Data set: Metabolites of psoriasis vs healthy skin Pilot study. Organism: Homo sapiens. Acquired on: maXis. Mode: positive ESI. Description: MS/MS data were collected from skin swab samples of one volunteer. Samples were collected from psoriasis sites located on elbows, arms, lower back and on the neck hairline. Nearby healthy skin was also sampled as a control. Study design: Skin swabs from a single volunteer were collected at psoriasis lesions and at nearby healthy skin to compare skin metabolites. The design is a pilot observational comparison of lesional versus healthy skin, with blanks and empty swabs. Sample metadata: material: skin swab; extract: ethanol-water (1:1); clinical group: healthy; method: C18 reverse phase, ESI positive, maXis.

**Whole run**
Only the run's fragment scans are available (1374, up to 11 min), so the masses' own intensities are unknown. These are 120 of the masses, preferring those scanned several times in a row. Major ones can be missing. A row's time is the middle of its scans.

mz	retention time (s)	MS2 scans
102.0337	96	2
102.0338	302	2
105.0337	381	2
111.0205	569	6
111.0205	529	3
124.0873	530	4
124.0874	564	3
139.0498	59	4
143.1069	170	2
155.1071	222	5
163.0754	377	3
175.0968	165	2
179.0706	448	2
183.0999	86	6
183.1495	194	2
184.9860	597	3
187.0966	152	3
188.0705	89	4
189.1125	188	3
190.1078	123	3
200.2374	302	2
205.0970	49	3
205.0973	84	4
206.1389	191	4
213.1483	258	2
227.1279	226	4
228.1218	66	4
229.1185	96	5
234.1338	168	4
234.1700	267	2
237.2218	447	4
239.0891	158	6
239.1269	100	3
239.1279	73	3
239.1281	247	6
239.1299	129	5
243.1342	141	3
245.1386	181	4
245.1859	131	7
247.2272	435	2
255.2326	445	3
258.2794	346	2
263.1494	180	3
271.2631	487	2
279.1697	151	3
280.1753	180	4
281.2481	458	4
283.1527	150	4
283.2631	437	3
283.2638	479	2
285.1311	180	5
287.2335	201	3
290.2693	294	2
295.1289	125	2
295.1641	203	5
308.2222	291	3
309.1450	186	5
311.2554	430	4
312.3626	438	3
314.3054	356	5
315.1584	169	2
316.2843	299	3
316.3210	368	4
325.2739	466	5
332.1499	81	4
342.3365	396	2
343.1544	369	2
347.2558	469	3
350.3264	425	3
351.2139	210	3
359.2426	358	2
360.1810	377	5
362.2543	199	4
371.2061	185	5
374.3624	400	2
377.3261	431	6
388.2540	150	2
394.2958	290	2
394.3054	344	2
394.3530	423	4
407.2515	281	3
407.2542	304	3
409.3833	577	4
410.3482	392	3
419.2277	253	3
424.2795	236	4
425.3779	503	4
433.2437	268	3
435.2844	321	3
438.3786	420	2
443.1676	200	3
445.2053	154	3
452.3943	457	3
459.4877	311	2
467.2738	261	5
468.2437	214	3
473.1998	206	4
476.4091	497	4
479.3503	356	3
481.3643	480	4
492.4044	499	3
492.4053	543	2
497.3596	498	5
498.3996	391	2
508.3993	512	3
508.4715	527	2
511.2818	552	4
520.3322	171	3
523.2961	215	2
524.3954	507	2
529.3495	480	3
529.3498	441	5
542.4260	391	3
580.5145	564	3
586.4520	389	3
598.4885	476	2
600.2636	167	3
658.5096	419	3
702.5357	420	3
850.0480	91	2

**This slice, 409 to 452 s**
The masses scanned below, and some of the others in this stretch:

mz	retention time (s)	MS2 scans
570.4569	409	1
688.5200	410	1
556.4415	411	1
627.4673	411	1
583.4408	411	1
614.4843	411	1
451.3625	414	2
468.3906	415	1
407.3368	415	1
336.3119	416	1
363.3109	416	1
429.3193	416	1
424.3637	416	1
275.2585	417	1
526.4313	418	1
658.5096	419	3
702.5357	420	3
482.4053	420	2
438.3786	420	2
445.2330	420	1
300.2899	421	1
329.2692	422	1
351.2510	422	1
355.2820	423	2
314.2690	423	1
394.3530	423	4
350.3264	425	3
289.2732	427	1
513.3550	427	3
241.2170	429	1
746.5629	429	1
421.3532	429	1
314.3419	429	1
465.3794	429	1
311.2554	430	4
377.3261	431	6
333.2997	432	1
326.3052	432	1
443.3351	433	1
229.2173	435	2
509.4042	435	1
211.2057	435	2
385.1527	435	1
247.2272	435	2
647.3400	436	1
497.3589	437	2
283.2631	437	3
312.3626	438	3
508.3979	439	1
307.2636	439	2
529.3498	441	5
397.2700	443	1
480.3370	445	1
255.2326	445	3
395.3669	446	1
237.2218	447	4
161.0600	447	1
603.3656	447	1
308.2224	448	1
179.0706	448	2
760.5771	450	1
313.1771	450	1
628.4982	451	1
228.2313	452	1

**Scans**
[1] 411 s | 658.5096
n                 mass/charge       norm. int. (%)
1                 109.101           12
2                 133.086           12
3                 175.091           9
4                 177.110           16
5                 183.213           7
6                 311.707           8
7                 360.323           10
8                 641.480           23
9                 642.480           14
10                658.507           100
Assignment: Best ion formula, uncertain: C33H72NO11+. This scan alone may not settle the call.

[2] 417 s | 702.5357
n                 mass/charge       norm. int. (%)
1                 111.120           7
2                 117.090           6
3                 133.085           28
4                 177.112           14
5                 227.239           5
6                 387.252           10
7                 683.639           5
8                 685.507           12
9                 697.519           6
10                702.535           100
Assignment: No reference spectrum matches. Formula: undetermined. Neutral losses: NH3 to 685.507.

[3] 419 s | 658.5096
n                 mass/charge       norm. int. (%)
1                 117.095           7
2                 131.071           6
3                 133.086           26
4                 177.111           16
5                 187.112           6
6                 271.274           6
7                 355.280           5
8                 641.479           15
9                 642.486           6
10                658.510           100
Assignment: Best ion formula, uncertain: C33H72NO11+. This scan alone may not settle the call.

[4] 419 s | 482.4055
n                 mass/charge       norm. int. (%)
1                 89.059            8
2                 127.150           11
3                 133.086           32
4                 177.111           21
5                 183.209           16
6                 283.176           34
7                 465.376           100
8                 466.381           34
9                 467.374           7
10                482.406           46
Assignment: Ion formula C25H56NO7+; adduct and structure open. This scan alone may not settle the call.

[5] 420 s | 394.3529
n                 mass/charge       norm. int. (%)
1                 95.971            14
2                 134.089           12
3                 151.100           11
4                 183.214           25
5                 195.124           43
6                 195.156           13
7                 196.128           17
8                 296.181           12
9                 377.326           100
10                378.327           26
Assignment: Best ion formula, uncertain: C21H48NO5+. This scan alone may not settle the call.

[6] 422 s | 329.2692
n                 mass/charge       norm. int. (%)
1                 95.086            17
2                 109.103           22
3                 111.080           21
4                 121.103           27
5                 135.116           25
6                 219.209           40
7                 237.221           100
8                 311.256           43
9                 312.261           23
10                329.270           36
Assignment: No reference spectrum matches. Formula: undetermined. Low-mass fragments fit 111.080 C7H11O+, 95.086 C7H11+.

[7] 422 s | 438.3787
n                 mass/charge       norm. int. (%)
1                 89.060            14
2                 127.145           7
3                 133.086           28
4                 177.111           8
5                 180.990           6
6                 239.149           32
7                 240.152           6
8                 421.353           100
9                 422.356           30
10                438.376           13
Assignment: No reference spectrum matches. Formula: undetermined. Low-mass fragments fit 133.086 C6H13O3+, 89.060 C4H9O2+. Often a marker: 133.086 (polyethylene glycol unit); isomers are possible.

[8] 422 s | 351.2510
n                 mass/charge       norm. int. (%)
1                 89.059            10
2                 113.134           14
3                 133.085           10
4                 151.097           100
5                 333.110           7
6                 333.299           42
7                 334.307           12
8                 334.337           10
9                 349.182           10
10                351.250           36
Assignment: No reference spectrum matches. Formula: undetermined. Low-mass fragments fit 151.097 C6H15O4+.

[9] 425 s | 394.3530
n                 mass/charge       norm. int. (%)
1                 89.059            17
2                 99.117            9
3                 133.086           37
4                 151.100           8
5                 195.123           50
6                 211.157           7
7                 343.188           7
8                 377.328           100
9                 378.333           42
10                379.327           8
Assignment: Best ion formula, uncertain: C21H48NO5+. This scan alone may not settle the call.

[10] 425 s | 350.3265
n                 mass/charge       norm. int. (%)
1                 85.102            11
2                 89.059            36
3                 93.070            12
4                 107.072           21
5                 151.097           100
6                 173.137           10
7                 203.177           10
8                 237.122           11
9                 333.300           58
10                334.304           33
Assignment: Ion C19H44NO4+, likely [M+NH4]+ of C19H40O4; structure open. Likely class: Organooxygen compounds.
Chance of each structure for C19H40O4 [M+NH4]+:
2-[2-(2-tridecoxyethoxy)ethoxy]ethanol, CCCCCCCCCCCCCOCCOCCOCCO 0.45
not listed 0.55
Annotated peaks:
85.102 C6H13+
93.070 C7H9+
151.097 C6H15O4+
333.300 C19H41O4+

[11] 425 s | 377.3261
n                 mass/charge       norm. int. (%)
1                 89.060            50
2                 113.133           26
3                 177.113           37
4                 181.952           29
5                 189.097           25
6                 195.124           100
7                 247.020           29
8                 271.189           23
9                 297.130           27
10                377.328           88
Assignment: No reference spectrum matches. Formula: undetermined. Low-mass fragments fit 113.133 C8H17+, 89.060 C4H9O2+. Often a marker: 89.060 (polyethylene glycol unit); isomers are possible.

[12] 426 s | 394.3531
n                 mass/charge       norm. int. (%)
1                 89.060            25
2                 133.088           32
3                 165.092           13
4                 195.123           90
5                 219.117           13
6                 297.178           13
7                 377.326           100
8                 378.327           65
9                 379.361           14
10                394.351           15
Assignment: Best ion formula, uncertain: C21H48NO5+.

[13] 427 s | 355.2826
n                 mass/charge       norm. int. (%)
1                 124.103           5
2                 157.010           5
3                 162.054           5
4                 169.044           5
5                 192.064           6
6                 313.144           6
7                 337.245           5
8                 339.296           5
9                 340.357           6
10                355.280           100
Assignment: Elutes with scan 10, and together they fit one molecule, C19H40O4, as [M+NH4]+ there and [M+Na]+ here. That would make the ion C19H40NaO4+.

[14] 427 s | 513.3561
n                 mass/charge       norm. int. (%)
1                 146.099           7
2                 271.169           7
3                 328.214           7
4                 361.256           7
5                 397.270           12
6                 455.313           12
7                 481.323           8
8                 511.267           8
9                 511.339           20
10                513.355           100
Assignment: Best ion formula, uncertain: C30H50NaO5+.

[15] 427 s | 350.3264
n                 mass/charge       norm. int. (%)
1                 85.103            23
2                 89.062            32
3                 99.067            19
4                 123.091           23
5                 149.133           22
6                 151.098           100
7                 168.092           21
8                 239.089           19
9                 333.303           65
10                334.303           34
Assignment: Ion C19H44NO4+, likely [M+NH4]+ of C19H40O4; structure open. Some main peaks are unassigned, so the spectrum may be mixed.

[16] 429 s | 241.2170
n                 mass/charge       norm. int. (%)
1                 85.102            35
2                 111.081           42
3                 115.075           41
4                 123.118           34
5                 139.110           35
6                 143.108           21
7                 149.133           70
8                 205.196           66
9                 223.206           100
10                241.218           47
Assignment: Ion formula C15H29O2+; adduct and structure open.

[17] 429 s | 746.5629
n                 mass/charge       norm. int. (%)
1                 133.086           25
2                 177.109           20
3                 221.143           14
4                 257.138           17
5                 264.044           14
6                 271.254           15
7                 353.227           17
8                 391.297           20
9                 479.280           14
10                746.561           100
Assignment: Best ion formula, uncertain: C37H80NO13+. The call may need more than this one scan.

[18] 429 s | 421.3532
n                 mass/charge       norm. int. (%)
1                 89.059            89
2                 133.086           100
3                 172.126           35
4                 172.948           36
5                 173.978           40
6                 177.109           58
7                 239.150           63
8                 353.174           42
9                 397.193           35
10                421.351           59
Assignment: Best ion formula, uncertain: C23H49O6+. Some main peaks are unassigned, so the spectrum may be mixed.

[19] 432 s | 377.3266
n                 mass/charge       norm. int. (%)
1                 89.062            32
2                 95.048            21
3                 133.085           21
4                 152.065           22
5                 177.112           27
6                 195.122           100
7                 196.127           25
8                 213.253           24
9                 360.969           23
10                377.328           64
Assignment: Ion C21H45O5+, likely [M+H]+ of C21H44O5; structure open. Some main peaks are unassigned, so the spectrum may be mixed.

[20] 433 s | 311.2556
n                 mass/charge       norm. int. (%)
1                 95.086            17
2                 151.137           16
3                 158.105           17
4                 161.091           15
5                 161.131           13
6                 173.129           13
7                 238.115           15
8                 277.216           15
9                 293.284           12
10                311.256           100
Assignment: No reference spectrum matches. Formula: undetermined. Low-mass fragments fit 95.086 C7H11+.

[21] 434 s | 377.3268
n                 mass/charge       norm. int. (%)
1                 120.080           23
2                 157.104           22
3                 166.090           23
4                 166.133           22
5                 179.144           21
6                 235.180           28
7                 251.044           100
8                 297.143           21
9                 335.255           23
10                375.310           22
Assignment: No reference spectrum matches. Formula: undetermined. Low-mass fragments fit 166.133 C9H16N3+, 120.080 C8H10N+. Often a marker: 120.080 (phenylalanine immonium); isomers are possible.

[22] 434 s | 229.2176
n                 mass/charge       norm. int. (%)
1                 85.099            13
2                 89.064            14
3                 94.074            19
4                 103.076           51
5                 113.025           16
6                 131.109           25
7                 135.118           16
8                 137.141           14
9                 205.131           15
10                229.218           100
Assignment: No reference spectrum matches. Formula: undetermined. Low-mass fragments fit 103.076 C5H11O2+.

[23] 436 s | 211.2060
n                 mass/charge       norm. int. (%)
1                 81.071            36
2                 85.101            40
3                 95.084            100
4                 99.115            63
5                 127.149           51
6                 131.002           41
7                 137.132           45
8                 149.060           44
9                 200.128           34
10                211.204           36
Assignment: Best ion formula, uncertain: C14H27O+. Some main peaks are unassigned, so the spectrum may be mixed.

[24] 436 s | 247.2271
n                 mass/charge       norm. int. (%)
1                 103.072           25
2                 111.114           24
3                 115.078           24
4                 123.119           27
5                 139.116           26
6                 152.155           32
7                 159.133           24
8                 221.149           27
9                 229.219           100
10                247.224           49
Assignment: Best ion formula, uncertain: C14H31O3+. Another ion of the same compound would help confirm this. Some main peaks are unassigned, so the spectrum may be mixed.

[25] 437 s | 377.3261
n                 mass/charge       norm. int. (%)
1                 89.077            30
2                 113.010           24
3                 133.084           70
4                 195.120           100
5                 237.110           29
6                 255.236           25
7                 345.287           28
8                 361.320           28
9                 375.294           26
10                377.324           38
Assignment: Best ion formula, uncertain: C21H45O5+. This scan alone may not settle the call. Some main peaks are unassigned, so the spectrum may be mixed.

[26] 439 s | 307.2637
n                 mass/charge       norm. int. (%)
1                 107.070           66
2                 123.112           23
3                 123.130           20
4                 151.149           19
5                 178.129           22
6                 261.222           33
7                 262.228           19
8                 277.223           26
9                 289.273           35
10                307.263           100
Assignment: Best ion formula, uncertain: C20H35O2+. Some main peaks are unassigned, so the spectrum may be mixed.

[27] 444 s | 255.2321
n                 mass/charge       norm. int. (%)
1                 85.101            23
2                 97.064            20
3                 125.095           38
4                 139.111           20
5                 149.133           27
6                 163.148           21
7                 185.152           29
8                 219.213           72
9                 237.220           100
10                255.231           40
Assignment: Ion formula C16H31O2+; adduct and structure open. This scan alone may not settle the call.

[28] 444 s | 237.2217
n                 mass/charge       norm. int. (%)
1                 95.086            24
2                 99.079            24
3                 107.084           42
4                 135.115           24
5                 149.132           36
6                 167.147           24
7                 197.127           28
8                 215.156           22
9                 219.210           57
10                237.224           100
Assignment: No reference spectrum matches. Formula: undetermined. Neutral losses: H2O to 219.210. Low-mass fragments fit 149.132 C11H17+, 95.086 C7H11+.

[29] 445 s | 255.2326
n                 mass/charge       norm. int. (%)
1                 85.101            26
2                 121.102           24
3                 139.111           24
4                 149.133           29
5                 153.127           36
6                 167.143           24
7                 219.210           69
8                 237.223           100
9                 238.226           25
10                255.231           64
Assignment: Ion formula C16H31O2+; adduct and structure open.
Annotated peaks:
85.101 C6H13+
121.102 C9H13+
139.111 C9H15O+
153.127 C10H17O+
167.143 C11H19O+
219.210 C16H27+
255.231 C16H31O2+ (precursor)

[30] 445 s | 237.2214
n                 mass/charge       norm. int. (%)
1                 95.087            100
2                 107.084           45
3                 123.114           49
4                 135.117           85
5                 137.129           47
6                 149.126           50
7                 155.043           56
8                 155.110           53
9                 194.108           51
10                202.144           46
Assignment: Best ion formula, uncertain: C16H29O+. Some main peaks are unassigned, so the spectrum may be mixed.

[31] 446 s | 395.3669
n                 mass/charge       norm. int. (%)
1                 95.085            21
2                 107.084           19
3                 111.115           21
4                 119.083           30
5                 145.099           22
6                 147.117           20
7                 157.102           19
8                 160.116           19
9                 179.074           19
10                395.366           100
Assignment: Best ion formula, uncertain: C29H47+. This scan alone may not settle the call. Some main peaks are unassigned, so the spectrum may be mixed.

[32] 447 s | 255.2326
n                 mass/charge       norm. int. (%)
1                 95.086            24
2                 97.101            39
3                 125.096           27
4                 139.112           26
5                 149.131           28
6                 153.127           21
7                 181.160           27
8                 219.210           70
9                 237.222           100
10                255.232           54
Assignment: Ion formula C16H31O2+; adduct and structure open.
Annotated peaks:
95.086 C7H11+
97.101 C7H13+
125.096 C8H13O+
139.112 C9H15O+
153.127 C10H17O+
219.210 C16H27+
255.232 C16H31O2+ (precursor)

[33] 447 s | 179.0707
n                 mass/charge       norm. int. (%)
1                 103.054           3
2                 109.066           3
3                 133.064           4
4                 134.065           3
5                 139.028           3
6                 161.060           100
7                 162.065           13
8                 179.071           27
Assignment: Best ion formula, uncertain: C10H11O3+. This scan alone may not settle the call.
Annotated peaks:
133.064 C9H9O+
161.060 C10H9O2+
179.071 C10H11O3+ (precursor)

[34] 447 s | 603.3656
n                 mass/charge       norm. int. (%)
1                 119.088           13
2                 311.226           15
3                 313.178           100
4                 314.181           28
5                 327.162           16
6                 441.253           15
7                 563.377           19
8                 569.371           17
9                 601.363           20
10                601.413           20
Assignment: Ion formula C36H52NaO6+; adduct and structure open. Another ion of the same compound would help confirm this.

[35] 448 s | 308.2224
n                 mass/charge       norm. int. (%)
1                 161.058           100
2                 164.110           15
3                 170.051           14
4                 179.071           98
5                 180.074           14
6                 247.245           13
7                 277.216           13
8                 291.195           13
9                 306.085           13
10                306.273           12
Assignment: Ion formula C18H30NO3+; adduct and structure open.

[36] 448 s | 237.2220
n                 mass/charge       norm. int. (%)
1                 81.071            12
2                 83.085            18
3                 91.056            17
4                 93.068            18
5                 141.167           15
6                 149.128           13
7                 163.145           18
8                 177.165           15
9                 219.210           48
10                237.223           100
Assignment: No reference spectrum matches. Formula: undetermined. Neutral losses: H2O to 219.210. Low-mass fragments fit 83.085 C6H11+.

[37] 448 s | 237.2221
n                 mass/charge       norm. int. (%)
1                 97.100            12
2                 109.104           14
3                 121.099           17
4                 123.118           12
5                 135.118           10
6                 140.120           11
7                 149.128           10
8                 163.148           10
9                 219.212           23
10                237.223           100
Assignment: Ion formula C16H29O+; adduct and structure open.

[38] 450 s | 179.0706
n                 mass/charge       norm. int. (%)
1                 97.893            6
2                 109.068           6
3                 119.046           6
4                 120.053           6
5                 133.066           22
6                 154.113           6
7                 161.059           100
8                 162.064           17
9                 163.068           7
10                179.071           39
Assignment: Best ion formula, uncertain: C10H11O3+. This scan alone may not settle the call.
Annotated peaks:
161.059 C10H9O2+
179.071 C10H11O3+ (precursor)

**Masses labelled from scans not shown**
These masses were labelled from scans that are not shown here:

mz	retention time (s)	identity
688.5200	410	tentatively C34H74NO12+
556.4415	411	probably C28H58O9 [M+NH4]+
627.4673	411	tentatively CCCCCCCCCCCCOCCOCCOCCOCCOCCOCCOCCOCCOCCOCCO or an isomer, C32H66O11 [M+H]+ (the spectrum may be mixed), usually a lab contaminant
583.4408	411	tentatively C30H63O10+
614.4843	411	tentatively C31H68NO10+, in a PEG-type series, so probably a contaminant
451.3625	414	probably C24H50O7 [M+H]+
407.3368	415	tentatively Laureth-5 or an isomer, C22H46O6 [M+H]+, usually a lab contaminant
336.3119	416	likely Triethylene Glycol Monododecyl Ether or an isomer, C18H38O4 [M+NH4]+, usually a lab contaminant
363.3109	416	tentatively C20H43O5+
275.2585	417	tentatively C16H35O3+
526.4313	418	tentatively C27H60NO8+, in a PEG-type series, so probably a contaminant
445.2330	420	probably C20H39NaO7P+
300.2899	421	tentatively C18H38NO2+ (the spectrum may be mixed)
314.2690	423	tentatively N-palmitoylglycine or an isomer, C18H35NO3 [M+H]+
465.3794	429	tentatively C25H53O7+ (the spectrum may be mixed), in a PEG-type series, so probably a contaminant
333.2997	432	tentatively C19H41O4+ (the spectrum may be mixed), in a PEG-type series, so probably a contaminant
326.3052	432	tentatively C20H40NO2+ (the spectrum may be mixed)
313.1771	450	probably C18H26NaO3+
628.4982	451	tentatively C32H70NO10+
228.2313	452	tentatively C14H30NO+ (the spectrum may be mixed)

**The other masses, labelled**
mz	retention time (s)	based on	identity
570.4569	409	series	likely a PEG-type polymer or detergent, in a series with steps of C2H4O
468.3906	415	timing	probably [M+NH4]+ of the molecule that gives 451.3625 (C24H50O7)
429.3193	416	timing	probably [M+Na]+ of the molecule that gives 407.3368 (tentatively Laureth-5 or an isomer), usually a lab contaminant
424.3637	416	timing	probably [M+NH4]+ of the molecule that gives 407.3368 (tentatively Laureth-5 or an isomer), usually a lab contaminant
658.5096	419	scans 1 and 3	tentatively C33H72NO11+, in a PEG-type series, so probably a contaminant
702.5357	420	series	likely a PEG-type polymer or detergent, in a series with steps of C2H4O
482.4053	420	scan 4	probably C25H56NO7+, in a PEG-type series, so probably a contaminant
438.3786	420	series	likely a PEG-type polymer or detergent, in a series with steps of C2H4O
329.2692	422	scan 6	unknown
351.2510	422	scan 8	unknown
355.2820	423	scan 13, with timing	probably [M+Na]+ of the molecule that gives 350.3264 (C19H40O4), in a PEG-type series, so probably a contaminant
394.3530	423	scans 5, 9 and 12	tentatively C21H48NO5+, in a PEG-type series, so probably a contaminant
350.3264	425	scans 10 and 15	probably C19H40O4 [M+NH4]+, in a PEG-type series, so probably a contaminant
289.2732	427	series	likely a PEG-type polymer or detergent, in a series with steps of C2H4O
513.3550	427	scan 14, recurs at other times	tentatively C30H50NaO5+ (perhaps background, or a peak's tail)
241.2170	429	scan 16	probably C15H29O2+
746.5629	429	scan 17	tentatively C37H80NO13+, in a PEG-type series, so probably a contaminant
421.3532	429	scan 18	tentatively C23H49O6+ (the spectrum may be mixed), in a PEG-type series, so probably a contaminant
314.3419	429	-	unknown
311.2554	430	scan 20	unknown
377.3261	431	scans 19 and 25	probably C21H44O5 [M+H]+ (the spectrum may be mixed), in a PEG-type series, so probably a contaminant
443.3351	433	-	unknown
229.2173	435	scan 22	unknown
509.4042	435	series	likely a PEG-type polymer or detergent, in a series with steps of C2H4O
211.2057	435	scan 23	tentatively C14H27O+ (the spectrum may be mixed)
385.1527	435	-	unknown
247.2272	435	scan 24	tentatively C14H31O3+ (the spectrum may be mixed)
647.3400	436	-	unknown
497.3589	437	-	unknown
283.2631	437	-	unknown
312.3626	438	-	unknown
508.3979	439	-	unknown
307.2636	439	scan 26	tentatively C20H35O2+ (the spectrum may be mixed)
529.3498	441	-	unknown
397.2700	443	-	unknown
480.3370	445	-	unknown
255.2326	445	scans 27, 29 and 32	probably C16H31O2+
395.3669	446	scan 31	tentatively C29H47+ (the spectrum may be mixed)
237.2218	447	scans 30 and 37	tentatively C16H29O+ (the spectrum may be mixed)
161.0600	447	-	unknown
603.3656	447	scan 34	probably C36H52NaO6+
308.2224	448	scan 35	probably C18H30NO3+
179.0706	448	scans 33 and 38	tentatively C10H11O3+
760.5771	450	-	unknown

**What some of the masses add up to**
- At 414 s, 2 masses probably come from one molecule, C24H50O7: 451.3625 [M+H]+ and 468.3906 [M+NH4]+.
- At 415 s, 3 masses probably come from one molecule, tentatively Laureth-5 or an isomer (C22H46O6), usually a lab contaminant: 407.3368 [M+H]+, 429.3193 [M+Na]+ and 424.3637 [M+NH4]+.
- At 425 s, 2 masses probably come from one molecule, C19H40O4, in a PEG-type series, so probably a contaminant: 350.3264 [M+NH4]+ and 355.2820 [M+Na]+.